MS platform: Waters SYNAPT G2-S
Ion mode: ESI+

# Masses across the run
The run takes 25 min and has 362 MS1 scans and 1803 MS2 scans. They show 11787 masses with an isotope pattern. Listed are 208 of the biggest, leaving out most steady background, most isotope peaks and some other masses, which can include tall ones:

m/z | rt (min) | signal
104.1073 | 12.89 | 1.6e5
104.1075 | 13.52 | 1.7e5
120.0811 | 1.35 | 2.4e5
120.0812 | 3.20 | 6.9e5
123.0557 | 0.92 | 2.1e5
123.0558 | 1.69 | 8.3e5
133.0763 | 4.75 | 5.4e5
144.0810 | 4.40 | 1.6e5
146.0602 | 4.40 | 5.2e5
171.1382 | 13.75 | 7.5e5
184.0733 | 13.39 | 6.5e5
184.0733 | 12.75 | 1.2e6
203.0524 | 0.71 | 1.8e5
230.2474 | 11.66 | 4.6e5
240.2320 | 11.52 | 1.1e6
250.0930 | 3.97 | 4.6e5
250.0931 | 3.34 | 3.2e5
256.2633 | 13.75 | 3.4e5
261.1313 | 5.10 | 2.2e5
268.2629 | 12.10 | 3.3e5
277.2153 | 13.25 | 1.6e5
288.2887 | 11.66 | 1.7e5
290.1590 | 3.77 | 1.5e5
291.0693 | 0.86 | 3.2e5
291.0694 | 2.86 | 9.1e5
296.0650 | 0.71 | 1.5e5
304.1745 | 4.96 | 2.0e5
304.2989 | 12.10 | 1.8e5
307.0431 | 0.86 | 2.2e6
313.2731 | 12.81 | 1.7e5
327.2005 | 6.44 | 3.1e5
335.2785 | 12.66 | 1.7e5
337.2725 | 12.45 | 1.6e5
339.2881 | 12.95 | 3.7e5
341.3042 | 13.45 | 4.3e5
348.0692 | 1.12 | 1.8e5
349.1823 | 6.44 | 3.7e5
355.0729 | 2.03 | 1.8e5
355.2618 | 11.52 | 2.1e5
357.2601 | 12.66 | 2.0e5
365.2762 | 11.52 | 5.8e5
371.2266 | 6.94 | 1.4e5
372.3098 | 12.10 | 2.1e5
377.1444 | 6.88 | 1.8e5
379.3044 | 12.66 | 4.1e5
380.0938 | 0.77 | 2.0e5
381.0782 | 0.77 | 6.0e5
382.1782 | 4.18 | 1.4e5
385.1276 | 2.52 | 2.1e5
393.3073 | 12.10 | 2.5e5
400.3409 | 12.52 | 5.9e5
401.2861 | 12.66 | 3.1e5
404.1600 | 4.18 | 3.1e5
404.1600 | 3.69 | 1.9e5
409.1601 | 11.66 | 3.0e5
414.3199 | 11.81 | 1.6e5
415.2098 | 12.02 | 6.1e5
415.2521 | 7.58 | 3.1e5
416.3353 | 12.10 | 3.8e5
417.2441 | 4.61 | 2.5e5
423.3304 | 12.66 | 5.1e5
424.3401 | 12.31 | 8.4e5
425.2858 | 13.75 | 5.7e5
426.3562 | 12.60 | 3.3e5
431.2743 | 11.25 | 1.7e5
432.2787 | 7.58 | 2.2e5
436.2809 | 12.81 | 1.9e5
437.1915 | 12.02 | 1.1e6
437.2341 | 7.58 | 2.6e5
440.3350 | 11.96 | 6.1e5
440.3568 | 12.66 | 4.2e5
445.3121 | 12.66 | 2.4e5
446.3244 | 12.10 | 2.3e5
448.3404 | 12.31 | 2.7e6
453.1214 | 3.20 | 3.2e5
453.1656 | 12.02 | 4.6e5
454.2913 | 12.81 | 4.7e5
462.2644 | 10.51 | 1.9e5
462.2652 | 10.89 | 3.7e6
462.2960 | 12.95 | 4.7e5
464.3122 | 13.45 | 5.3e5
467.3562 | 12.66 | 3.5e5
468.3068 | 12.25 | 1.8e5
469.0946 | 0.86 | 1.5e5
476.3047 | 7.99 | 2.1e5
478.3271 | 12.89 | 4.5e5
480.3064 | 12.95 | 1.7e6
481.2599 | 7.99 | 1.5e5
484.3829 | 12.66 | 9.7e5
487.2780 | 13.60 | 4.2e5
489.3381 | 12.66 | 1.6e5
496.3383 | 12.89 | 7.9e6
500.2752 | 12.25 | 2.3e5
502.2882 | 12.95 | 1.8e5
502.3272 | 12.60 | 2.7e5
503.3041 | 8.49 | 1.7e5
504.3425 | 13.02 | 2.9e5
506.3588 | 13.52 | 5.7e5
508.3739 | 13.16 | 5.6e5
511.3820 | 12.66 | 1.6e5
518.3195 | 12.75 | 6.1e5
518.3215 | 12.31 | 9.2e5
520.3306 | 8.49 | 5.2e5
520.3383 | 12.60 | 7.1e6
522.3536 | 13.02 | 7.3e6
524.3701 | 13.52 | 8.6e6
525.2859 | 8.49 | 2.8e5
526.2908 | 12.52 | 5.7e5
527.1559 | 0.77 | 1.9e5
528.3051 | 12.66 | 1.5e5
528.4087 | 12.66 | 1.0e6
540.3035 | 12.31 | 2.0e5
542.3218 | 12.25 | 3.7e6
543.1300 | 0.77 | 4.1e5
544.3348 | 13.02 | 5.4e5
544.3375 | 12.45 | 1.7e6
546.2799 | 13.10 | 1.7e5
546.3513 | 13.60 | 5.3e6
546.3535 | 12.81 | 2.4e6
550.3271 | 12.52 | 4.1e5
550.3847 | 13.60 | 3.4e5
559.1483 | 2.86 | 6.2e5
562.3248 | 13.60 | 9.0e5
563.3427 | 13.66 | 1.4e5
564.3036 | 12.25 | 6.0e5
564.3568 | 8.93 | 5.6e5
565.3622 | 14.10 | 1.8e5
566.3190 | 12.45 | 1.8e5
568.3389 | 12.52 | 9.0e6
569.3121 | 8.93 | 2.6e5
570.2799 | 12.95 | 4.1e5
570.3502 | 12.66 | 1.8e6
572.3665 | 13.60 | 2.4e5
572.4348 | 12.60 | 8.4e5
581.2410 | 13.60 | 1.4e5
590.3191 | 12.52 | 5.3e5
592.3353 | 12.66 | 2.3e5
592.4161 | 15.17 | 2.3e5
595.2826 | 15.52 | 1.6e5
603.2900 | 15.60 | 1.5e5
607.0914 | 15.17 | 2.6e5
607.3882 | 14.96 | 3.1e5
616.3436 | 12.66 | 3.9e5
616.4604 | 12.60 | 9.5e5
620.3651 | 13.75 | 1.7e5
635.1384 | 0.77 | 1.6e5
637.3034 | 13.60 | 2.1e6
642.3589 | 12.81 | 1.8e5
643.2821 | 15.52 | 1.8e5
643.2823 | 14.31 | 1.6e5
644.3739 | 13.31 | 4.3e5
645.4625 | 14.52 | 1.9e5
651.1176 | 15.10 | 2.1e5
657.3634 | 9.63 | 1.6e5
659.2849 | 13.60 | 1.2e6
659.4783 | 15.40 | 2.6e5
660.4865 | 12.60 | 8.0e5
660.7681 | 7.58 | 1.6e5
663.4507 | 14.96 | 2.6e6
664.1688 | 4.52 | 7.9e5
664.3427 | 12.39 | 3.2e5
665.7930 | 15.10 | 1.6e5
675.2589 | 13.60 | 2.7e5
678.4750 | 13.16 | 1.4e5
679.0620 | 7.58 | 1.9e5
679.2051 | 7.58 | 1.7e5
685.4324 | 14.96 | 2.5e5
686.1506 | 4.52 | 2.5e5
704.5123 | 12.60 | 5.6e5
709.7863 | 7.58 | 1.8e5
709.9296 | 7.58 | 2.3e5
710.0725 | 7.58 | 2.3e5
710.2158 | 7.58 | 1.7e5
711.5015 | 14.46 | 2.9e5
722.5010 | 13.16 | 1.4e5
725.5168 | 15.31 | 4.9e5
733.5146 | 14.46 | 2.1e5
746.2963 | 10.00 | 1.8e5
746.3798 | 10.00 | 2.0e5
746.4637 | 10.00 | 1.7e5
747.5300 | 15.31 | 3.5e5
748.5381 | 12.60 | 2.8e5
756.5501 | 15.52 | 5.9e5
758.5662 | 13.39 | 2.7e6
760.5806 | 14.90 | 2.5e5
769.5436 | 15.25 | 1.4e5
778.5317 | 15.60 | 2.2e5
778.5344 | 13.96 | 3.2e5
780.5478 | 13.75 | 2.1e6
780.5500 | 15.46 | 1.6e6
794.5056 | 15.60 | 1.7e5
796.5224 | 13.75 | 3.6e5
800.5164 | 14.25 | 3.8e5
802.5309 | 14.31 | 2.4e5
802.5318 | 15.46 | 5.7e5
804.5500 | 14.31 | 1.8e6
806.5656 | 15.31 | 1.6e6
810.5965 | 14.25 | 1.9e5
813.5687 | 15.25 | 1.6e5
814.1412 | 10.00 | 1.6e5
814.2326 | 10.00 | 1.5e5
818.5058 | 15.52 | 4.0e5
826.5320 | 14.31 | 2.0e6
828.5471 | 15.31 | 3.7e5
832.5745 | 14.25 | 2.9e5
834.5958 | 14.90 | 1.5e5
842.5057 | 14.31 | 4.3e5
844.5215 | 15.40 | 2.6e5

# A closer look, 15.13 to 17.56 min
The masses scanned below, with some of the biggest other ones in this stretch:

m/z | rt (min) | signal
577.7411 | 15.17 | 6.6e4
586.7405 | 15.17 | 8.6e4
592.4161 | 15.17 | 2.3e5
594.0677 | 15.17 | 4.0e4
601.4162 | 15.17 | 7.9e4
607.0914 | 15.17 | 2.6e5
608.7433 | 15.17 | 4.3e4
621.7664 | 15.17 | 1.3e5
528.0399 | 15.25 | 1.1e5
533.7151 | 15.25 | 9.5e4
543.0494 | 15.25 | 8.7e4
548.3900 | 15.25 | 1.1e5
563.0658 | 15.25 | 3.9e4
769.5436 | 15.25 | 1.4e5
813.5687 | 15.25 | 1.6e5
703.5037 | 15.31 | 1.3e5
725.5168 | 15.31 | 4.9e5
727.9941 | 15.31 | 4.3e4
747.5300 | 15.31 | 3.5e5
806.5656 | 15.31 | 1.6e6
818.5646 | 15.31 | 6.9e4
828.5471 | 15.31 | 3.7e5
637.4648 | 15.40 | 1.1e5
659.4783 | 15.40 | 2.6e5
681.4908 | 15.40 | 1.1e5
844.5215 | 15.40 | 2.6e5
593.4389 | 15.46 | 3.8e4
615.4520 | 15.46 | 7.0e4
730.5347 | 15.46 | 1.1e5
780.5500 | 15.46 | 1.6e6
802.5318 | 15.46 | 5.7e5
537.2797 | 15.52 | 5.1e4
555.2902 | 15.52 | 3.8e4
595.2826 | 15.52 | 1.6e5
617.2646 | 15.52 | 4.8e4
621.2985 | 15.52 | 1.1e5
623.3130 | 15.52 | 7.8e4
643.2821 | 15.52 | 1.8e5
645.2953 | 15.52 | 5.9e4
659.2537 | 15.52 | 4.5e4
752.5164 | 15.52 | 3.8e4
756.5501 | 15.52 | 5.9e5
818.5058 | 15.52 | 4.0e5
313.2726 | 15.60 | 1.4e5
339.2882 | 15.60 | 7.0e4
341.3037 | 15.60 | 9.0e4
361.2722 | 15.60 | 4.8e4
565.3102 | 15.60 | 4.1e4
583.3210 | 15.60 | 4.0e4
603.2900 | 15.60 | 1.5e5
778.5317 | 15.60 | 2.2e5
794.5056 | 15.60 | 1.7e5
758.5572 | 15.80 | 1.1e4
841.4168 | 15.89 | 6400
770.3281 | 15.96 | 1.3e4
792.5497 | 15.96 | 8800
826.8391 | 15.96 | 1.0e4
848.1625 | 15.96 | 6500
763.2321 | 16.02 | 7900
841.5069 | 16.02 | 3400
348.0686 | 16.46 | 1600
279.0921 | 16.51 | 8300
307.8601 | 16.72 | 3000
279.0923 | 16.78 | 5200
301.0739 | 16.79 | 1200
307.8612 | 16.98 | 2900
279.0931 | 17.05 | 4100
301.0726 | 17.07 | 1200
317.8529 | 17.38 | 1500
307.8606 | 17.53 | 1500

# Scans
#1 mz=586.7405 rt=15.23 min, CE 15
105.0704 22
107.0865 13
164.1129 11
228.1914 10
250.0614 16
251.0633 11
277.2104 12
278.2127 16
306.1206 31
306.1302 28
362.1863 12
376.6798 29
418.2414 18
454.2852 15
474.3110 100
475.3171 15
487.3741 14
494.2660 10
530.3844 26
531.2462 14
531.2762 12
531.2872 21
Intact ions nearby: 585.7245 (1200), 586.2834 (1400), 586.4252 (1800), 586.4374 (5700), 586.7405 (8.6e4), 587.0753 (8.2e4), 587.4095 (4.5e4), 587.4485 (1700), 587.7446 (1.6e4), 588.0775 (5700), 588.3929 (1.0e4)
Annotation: Fragments with one fitting formula: 107.0865 C8H11+, 105.0704 C8H9+. Formula: undetermined. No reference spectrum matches. The spectrum may be mixed.

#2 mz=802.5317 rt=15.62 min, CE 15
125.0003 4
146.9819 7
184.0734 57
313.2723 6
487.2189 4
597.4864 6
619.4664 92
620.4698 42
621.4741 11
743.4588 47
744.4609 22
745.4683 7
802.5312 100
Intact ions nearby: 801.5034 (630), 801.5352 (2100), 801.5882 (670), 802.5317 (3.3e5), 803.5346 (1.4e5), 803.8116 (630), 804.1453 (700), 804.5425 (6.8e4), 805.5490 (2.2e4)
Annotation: The ion is C44H78NNaO8P+. Estimated probability 0.94. Likely class: Glycerophospholipids.
Assigned peaks:
  146.9819 = C2H5NaO4P+
  313.2723 = C19H37O3+
  743.4588 = C41H69NaO8P+ (loss of C3H9N)
  802.5312 = precursor

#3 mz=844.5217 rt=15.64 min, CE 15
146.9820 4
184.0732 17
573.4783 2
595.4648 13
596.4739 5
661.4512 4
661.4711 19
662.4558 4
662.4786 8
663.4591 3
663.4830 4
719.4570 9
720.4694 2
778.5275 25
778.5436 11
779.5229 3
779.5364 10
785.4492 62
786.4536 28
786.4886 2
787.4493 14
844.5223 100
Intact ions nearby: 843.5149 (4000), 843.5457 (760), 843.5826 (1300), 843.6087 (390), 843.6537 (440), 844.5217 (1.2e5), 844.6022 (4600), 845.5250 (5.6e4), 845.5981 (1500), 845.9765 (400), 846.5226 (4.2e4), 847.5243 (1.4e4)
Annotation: Likely the lipid PC 38:6 (C46H80NO8P, [M+K]+). Another ion of the same compound would help confirm this. Estimated probability 0.86.
Assigned peaks:
  719.4570 = C43H69KO4P+
  785.4492 = C43H71KO8P+ (loss of C3H9N)
  844.5223 = precursor

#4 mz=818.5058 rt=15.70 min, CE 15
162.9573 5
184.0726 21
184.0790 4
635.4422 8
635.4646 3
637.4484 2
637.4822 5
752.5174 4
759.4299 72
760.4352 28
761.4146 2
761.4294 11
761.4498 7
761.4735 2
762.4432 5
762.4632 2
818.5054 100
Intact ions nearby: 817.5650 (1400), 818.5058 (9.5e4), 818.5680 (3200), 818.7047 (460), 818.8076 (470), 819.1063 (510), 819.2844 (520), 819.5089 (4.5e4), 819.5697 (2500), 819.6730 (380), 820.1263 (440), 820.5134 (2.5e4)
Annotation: Comes out with scan 2, and together they fit one molecule, C44H78NO8P, as [M+Na]+ there and [M+K]+ here. That would make the ion C44H78KNO8P+.

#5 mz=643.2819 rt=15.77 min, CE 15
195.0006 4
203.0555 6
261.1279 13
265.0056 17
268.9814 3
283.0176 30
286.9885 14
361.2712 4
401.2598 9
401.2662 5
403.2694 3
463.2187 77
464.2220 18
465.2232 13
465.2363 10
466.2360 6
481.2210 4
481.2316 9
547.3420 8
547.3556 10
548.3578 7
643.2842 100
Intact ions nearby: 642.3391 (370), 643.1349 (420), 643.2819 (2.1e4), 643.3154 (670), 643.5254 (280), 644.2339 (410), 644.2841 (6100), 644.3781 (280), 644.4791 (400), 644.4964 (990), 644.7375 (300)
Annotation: The ion is C29H49NaO12P+.

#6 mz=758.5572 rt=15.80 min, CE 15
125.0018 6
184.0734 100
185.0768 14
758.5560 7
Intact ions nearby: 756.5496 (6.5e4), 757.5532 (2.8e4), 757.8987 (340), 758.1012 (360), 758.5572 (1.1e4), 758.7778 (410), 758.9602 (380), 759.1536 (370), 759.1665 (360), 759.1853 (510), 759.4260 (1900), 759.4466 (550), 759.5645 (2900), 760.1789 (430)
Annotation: Likely the lipid PC 34:3 (C42H78NO8P, [M+H]+). What was isolated is the M+2 isotope of that ion. Estimated probability 0.81.

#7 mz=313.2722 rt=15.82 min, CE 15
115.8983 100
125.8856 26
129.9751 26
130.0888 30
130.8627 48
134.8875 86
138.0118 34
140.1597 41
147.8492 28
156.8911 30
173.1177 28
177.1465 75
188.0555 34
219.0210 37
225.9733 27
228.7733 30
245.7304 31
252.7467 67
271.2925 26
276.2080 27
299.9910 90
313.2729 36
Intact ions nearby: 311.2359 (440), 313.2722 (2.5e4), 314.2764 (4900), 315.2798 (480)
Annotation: Best ion formula, uncertain: C19H37O3+. May be an in-source fragment. Some main peaks are unassigned, so the spectrum may be mixed.

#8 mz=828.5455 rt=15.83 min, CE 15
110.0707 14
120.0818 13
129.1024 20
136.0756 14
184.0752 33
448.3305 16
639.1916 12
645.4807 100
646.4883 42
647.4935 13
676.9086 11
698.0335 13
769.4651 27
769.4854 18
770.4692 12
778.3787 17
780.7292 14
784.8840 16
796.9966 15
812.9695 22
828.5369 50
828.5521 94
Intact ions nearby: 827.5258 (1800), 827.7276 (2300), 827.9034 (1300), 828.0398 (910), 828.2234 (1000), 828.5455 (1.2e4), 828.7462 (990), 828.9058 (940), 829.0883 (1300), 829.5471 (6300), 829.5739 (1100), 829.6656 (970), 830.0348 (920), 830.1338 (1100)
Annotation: Comes out with scan 3, and together they fit one molecule, C46H80NO8P, as [M+K]+ there and [M+Na]+ here. The ion is then C46H80NNaO8P+.
Assigned peaks:
  120.0818 = C8H10N+
  136.0756 = C8H10NO+
  769.4854 = C43H71NaO8P+ (loss of C3H9N)
  828.5521 = precursor

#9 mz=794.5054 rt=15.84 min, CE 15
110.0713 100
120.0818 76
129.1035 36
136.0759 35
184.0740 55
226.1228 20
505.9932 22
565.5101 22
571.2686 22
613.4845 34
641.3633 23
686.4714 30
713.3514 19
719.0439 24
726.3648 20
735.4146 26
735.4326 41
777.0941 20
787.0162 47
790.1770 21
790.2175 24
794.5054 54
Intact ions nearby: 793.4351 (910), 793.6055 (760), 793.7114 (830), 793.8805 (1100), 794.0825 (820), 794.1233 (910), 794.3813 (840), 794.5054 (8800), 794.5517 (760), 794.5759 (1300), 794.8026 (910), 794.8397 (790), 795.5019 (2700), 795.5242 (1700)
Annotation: Best ion formula, uncertain: C42H78KNO8P+. Another ion of the same compound would help confirm this. The spectrum may be mixed.

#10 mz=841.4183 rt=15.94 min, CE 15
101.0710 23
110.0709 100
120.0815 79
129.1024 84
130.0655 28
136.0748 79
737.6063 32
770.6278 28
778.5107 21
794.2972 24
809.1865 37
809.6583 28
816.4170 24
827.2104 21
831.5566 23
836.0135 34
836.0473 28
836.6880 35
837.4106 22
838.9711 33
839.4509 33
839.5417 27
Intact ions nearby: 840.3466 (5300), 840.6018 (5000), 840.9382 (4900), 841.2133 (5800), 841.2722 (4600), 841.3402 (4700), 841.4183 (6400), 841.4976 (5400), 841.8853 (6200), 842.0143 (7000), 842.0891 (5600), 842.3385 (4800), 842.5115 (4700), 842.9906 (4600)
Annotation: Fragments with one fitting formula: 130.0655 C9H8N+, 120.0815 C8H10N+, 101.0710 C4H9N2O+. Formula: undetermined. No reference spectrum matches. The spectrum may be mixed.

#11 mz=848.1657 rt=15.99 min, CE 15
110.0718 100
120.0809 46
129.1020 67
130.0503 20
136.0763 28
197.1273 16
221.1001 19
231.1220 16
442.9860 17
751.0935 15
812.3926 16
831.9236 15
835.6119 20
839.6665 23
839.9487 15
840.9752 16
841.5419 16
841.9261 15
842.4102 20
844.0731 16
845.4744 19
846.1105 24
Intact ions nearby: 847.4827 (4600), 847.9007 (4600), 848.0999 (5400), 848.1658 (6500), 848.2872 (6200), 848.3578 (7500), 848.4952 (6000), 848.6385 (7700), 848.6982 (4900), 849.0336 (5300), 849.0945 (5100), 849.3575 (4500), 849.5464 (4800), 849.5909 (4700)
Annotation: Fragments with one fitting formula: 130.0503 C5H8NO3+, 120.0809 C8H10N+. Formula: undetermined. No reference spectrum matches. The spectrum may be mixed.

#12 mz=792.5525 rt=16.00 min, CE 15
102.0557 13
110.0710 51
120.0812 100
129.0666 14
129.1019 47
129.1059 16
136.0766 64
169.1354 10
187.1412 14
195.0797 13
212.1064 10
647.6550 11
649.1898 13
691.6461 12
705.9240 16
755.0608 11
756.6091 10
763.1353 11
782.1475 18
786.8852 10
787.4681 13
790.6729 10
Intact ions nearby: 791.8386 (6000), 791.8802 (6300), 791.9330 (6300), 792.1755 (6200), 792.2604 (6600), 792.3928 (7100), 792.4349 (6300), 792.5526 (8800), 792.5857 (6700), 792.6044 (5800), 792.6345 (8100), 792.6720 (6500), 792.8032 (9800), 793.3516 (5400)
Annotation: Fragments with one fitting formula: 120.0812 C8H10N+, 102.0557 C4H8NO2+. Formula: undetermined. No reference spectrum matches. The spectrum may be mixed.

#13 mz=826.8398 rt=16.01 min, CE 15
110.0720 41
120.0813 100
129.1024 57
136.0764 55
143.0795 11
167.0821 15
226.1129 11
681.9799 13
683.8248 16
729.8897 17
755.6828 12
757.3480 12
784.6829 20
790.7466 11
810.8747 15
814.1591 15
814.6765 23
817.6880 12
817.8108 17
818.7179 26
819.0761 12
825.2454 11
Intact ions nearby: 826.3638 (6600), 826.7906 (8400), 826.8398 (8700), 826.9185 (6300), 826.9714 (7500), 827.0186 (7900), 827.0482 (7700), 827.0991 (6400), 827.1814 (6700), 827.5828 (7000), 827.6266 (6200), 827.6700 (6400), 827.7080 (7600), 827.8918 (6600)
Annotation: Fragments with one fitting formula: 120.0813 C8H10N+. Formula: undetermined. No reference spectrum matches. The spectrum may be mixed.

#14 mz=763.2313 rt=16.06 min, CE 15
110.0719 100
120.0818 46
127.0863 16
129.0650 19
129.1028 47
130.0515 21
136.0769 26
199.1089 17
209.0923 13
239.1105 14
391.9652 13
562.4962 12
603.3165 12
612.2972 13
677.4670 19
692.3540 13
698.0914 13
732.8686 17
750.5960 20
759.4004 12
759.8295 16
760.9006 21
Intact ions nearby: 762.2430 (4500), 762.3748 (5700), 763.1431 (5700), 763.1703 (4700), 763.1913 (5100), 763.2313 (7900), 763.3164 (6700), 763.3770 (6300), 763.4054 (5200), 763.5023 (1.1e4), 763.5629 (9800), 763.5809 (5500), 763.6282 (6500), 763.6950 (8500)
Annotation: Fragments with one fitting formula: 136.0769 C8H10NO+, 120.0818 C8H10N+. Formula: undetermined. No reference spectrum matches. The spectrum may be mixed.

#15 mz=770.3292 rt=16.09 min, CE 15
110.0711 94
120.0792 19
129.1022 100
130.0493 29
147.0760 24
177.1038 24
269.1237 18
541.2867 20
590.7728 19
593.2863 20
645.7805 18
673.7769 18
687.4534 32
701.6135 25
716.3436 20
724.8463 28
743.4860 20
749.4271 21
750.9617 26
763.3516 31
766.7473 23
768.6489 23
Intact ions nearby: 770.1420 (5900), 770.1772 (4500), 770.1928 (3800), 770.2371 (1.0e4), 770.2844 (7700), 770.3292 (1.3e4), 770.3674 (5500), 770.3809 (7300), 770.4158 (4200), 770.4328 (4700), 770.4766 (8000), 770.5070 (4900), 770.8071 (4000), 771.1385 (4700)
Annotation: Fragments with one fitting formula: 147.0760 C5H11N2O3+. Formula: undetermined. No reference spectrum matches. The spectrum may be mixed.

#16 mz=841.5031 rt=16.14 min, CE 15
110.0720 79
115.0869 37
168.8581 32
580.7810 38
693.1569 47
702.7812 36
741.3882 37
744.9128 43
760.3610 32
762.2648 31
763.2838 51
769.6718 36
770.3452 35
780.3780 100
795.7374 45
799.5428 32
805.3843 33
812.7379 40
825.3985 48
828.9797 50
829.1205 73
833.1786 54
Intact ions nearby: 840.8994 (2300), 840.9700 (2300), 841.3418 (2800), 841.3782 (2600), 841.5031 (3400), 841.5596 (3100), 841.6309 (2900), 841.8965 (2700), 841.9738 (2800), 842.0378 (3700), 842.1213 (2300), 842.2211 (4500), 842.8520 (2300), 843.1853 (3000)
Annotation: Fragments with one fitting formula: 115.0869 C5H11N2O+. Formula: undetermined. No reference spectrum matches. The spectrum may be mixed.

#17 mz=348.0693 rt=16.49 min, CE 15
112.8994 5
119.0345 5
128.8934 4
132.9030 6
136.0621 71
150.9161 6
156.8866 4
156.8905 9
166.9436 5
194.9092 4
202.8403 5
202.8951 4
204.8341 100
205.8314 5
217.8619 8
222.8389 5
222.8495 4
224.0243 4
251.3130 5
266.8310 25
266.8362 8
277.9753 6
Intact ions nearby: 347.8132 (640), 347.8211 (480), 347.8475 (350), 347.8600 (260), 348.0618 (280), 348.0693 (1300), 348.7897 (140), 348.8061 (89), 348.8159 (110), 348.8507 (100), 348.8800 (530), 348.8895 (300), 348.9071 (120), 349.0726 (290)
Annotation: Best ion formula, uncertain: C10H15N5O7P+. This scan alone may not settle the call. Some main peaks are unassigned, so the spectrum may be mixed. The spectrum may be mixed.

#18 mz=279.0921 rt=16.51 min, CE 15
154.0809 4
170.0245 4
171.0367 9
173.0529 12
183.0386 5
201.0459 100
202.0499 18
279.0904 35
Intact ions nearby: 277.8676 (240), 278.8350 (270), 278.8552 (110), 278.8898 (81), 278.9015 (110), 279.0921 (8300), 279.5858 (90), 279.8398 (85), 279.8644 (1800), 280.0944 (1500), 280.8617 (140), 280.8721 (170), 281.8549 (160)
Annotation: [M+H]+ of C18H15OP, probably Triphenylphosphine oxide, O=P(c1ccccc1)(c1ccccc1)c1ccccc1. Estimated probability 0.78. Likely class: Benzene and substituted derivatives. This scan alone may not settle the call.
Chance of each structure for C18H15OP [M+H]+:
  Triphenylphosphine oxide, O=P(c1ccccc1)(c1ccccc1)c1ccccc1, p=0.78
  not listed, p=0.22
Assigned peaks:
  201.0459 = C12H10OP+ (piece *P(=O)(c1ccccc1)c1ccccc1)

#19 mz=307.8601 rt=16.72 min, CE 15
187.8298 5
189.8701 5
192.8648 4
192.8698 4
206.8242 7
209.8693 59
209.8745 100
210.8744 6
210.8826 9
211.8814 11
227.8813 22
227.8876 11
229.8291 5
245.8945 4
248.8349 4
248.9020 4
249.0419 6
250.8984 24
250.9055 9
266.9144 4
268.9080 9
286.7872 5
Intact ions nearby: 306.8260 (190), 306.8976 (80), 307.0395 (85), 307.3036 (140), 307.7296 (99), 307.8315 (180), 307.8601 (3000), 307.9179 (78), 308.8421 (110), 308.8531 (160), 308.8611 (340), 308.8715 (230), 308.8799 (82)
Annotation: Likely inorganic or metal-containing ion. This scan alone may not settle the call. Estimated probability 0.78.

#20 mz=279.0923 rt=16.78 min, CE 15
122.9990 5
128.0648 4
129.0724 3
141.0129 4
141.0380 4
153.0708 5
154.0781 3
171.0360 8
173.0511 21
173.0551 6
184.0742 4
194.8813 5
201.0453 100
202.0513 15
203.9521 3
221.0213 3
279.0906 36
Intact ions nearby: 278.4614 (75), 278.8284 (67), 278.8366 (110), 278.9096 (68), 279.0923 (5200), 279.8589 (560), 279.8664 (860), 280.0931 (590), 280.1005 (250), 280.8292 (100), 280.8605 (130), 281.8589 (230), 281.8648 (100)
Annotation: Tentatively Triphenylphosphine oxide, O=P(c1ccccc1)(c1ccccc1)c1ccccc1 (C18H15OP, [M+H]+). Estimated probability 0.58. Likely class: Benzene and substituted derivatives. This scan alone may not settle the call.
Chance of each structure for C18H15OP [M+H]+:
  Triphenylphosphine oxide, O=P(c1ccccc1)(c1ccccc1)c1ccccc1, p=0.58
  not listed, p=0.42
Assigned peaks:
  122.9990 = C6H4OP+
  201.0453 = C12H10OP+ (loss of C6H6)
  279.0906 = precursor

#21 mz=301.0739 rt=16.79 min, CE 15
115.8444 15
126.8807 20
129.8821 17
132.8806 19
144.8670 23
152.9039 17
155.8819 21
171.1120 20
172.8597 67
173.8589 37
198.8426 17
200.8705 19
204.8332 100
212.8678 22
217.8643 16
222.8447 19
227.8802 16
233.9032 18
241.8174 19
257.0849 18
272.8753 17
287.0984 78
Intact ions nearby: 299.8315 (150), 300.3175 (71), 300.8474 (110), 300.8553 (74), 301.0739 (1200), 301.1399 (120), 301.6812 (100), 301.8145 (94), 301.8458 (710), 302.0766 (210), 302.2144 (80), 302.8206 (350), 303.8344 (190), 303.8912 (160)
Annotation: The ion is C18H15NaOP+. Another ion of the same compound would help confirm this. Some main peaks are unassigned, so the spectrum may be mixed.

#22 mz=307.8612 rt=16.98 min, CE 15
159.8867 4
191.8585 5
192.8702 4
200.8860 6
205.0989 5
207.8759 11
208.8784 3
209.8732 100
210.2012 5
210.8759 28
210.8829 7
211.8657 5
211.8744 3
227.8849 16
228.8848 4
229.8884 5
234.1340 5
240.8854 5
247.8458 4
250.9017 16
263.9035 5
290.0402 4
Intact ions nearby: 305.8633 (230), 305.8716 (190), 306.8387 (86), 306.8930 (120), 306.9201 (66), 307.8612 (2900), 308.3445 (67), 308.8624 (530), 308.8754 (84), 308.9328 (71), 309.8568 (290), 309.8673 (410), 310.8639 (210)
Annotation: Likely inorganic or metal-containing ion. Estimated probability 0.80.

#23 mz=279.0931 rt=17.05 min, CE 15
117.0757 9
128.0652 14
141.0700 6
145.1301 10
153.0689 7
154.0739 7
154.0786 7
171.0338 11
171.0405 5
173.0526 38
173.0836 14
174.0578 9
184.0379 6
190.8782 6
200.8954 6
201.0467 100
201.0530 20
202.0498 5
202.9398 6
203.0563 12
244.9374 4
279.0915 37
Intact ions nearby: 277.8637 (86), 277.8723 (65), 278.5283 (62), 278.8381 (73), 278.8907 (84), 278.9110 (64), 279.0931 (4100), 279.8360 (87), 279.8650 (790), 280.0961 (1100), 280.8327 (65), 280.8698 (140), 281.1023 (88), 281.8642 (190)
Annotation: Tentatively Triphenylphosphine oxide, O=P(c1ccccc1)(c1ccccc1)c1ccccc1 (C18H15OP, [M+H]+). Estimated probability 0.58. Likely class: Benzene and substituted derivatives.
Chance of each structure for C18H15OP [M+H]+:
  Triphenylphosphine oxide, O=P(c1ccccc1)(c1ccccc1)c1ccccc1, p=0.58
  not listed, p=0.42
Assigned peaks:
  201.0467 = C12H10OP+ (loss of C6H6)
  279.0915 = precursor

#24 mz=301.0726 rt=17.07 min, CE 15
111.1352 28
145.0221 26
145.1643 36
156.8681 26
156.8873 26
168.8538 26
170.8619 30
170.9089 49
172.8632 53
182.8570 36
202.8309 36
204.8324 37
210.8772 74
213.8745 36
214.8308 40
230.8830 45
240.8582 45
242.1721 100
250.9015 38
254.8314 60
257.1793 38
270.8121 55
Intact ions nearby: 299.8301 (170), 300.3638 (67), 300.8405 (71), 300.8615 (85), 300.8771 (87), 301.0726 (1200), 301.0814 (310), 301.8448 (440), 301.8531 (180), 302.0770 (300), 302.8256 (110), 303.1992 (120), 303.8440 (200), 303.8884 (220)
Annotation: The ion is C18H15NaOP+. Another ion of the same compound would help confirm this. Some main peaks are unassigned, so the spectrum may be mixed.

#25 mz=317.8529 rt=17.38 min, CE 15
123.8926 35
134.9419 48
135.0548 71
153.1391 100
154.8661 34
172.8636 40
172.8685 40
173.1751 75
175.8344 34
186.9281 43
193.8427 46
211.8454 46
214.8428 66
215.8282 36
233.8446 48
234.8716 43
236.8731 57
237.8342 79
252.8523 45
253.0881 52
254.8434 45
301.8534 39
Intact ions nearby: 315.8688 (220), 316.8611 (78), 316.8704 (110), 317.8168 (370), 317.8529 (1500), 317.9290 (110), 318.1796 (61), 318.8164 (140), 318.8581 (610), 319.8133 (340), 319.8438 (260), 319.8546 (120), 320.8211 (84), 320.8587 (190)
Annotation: Formula: undetermined. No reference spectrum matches.

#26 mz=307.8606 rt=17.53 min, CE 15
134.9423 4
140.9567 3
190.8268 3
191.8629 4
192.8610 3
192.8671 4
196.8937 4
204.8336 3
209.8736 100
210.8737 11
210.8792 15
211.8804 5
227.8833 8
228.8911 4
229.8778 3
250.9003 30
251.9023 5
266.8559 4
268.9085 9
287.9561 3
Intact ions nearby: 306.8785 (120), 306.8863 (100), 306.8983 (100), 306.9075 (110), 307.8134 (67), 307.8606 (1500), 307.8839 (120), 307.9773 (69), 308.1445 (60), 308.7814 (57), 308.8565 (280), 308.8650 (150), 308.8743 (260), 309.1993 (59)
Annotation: Likely inorganic or metal-containing ion. Estimated probability 0.80.

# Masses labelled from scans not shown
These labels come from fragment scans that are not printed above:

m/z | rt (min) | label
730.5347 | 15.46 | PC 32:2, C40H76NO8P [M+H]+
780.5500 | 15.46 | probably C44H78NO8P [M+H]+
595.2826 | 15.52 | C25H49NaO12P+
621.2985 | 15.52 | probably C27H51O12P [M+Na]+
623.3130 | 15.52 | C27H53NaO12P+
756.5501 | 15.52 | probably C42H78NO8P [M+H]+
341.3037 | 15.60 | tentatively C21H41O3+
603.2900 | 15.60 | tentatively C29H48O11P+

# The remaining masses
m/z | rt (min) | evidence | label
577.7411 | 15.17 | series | probably an ethoxylated polymer, one of a series 44.026 Da apart in neutral mass
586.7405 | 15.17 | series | probably an ethoxylated polymer, one of a series 44.026 Da apart in neutral mass
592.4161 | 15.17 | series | probably an ethoxylated polymer, one of a series 44.026 Da apart in neutral mass
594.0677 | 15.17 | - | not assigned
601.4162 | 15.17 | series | probably an ethoxylated polymer, one of a series 44.026 Da apart in neutral mass
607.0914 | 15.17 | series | probably an ethoxylated polymer, one of a series 44.026 Da apart in neutral mass
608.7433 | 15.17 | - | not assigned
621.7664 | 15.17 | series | probably an ethoxylated polymer, one of a series 44.026 Da apart in neutral mass
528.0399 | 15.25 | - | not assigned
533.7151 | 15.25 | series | probably an ethoxylated polymer, one of a series 44.026 Da apart in neutral mass
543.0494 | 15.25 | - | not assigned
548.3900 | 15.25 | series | probably an ethoxylated polymer, one of a series 44.026 Da apart in neutral mass
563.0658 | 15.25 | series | probably an ethoxylated polymer, one of a series 44.026 Da apart in neutral mass
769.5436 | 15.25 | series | probably an ethoxylated polymer, one of a series 44.026 Da apart in neutral mass
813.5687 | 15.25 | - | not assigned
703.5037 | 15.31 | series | probably an ethoxylated polymer, one of a series 44.026 Da apart in neutral mass
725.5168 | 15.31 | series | probably an ethoxylated polymer, one of a series 44.026 Da apart in neutral mass
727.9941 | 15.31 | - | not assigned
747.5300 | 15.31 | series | probably an ethoxylated polymer, one of a series 44.026 Da apart in neutral mass
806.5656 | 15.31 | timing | probably [M+H]+ of the molecule that gives 844.5215 (likely PC 38:6)
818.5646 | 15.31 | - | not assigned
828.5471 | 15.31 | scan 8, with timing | probably [M+Na]+ of the molecule that gives 844.5215 (likely PC 38:6)
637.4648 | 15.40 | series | probably an ethoxylated polymer, one of a series 44.026 Da apart in neutral mass
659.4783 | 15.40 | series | probably an ethoxylated polymer, one of a series 44.026 Da apart in neutral mass
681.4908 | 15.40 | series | probably an ethoxylated polymer, one of a series 44.026 Da apart in neutral mass
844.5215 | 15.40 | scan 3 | likely PC 38:6, C46H80NO8P [M+K]+
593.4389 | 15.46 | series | probably an ethoxylated polymer, one of a series 44.026 Da apart in neutral mass
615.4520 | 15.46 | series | probably an ethoxylated polymer, one of a series 44.026 Da apart in neutral mass
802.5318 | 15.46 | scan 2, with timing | probably [M+Na]+ of the molecule that gives 780.5500 (C44H78NO8P)
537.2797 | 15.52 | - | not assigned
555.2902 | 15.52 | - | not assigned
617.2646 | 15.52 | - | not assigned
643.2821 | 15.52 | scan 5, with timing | probably C29H49NaO12P+, though it may just be [M+2Na-H]+ of the molecule that gives 621.2985 (C27H51O12P)
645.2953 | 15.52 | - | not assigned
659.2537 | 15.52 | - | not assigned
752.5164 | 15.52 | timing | probably [M+Na]+ of the molecule that gives 730.5347 (PC 32:2)
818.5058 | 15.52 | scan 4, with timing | probably [M+K]+ of the molecule that gives 780.5500 (C44H78NO8P)
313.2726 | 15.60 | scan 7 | tentatively C19H37O3+ (the spectrum may be mixed)
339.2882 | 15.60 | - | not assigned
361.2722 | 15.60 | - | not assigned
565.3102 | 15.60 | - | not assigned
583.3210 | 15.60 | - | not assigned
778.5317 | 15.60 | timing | probably [M+Na]+ of the molecule that gives 756.5501 (C42H78NO8P)
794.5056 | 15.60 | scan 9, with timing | probably [M+K]+ of the molecule that gives 756.5501 (C42H78NO8P)
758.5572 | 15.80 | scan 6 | perhaps an isotope peak of C42H79NO8P+
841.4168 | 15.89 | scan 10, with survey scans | probably an isotope peak of 841.0751
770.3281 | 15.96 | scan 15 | not assigned
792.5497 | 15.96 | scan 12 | not assigned
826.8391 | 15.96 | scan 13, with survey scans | probably an isotope peak of 826.4969
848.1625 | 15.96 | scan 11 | not assigned
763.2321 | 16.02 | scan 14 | not assigned
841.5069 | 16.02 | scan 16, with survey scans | probably an isotope peak of 839.5101
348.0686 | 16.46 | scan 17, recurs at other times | tentatively C10H15N5O7P+ (the spectrum may be mixed) (perhaps background, or a peak's tail)
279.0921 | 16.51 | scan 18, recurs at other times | likely Triphenylphosphine oxide, C18H15OP [M+H]+, usually a lab contaminant (perhaps background, or a peak's tail)
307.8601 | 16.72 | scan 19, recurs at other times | probably an inorganic or metal-containing ion (perhaps background, or a peak's tail)
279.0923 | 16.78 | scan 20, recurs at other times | tentatively Triphenylphosphine oxide, C18H15OP [M+H]+, usually a lab contaminant (perhaps background, or a peak's tail)
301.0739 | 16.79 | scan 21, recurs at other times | probably C18H15NaOP+ (the spectrum may be mixed) (perhaps background, or a peak's tail)
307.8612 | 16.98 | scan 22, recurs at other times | probably an inorganic or metal-containing ion (perhaps background, or a peak's tail)
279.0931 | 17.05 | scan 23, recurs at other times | tentatively Triphenylphosphine oxide, C18H15OP [M+H]+, usually a lab contaminant (perhaps background, or a peak's tail)
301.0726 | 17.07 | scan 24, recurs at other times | probably C18H15NaOP+ (the spectrum may be mixed) (perhaps background, or a peak's tail)
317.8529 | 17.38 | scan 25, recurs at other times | not assigned (perhaps background, or a peak's tail)
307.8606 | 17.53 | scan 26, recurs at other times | probably an inorganic or metal-containing ion (perhaps background, or a peak's tail)

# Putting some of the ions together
- At 15.40 min, 3 masses probably come from one molecule, likely PC 38:6 (C46H80NO8P): 844.5215 [M+K]+, 806.5656 [M+H]+ and 828.5471 [M+Na]+.
- At 15.46 min, 2 masses probably come from one molecule, PC 32:2 (C40H76NO8P): 730.5347 [M+H]+ and 752.5164 [M+Na]+.
- At 15.46 min, 3 masses probably come from one molecule, C44H78NO8P: 780.5500 [M+H]+, 802.5318 [M+Na]+ and 818.5058 [M+K]+.
- At 15.52 min, 3 masses probably come from one molecule, C42H78NO8P: 756.5501 [M+H]+, 778.5317 [M+Na]+ and 794.5056 [M+K]+.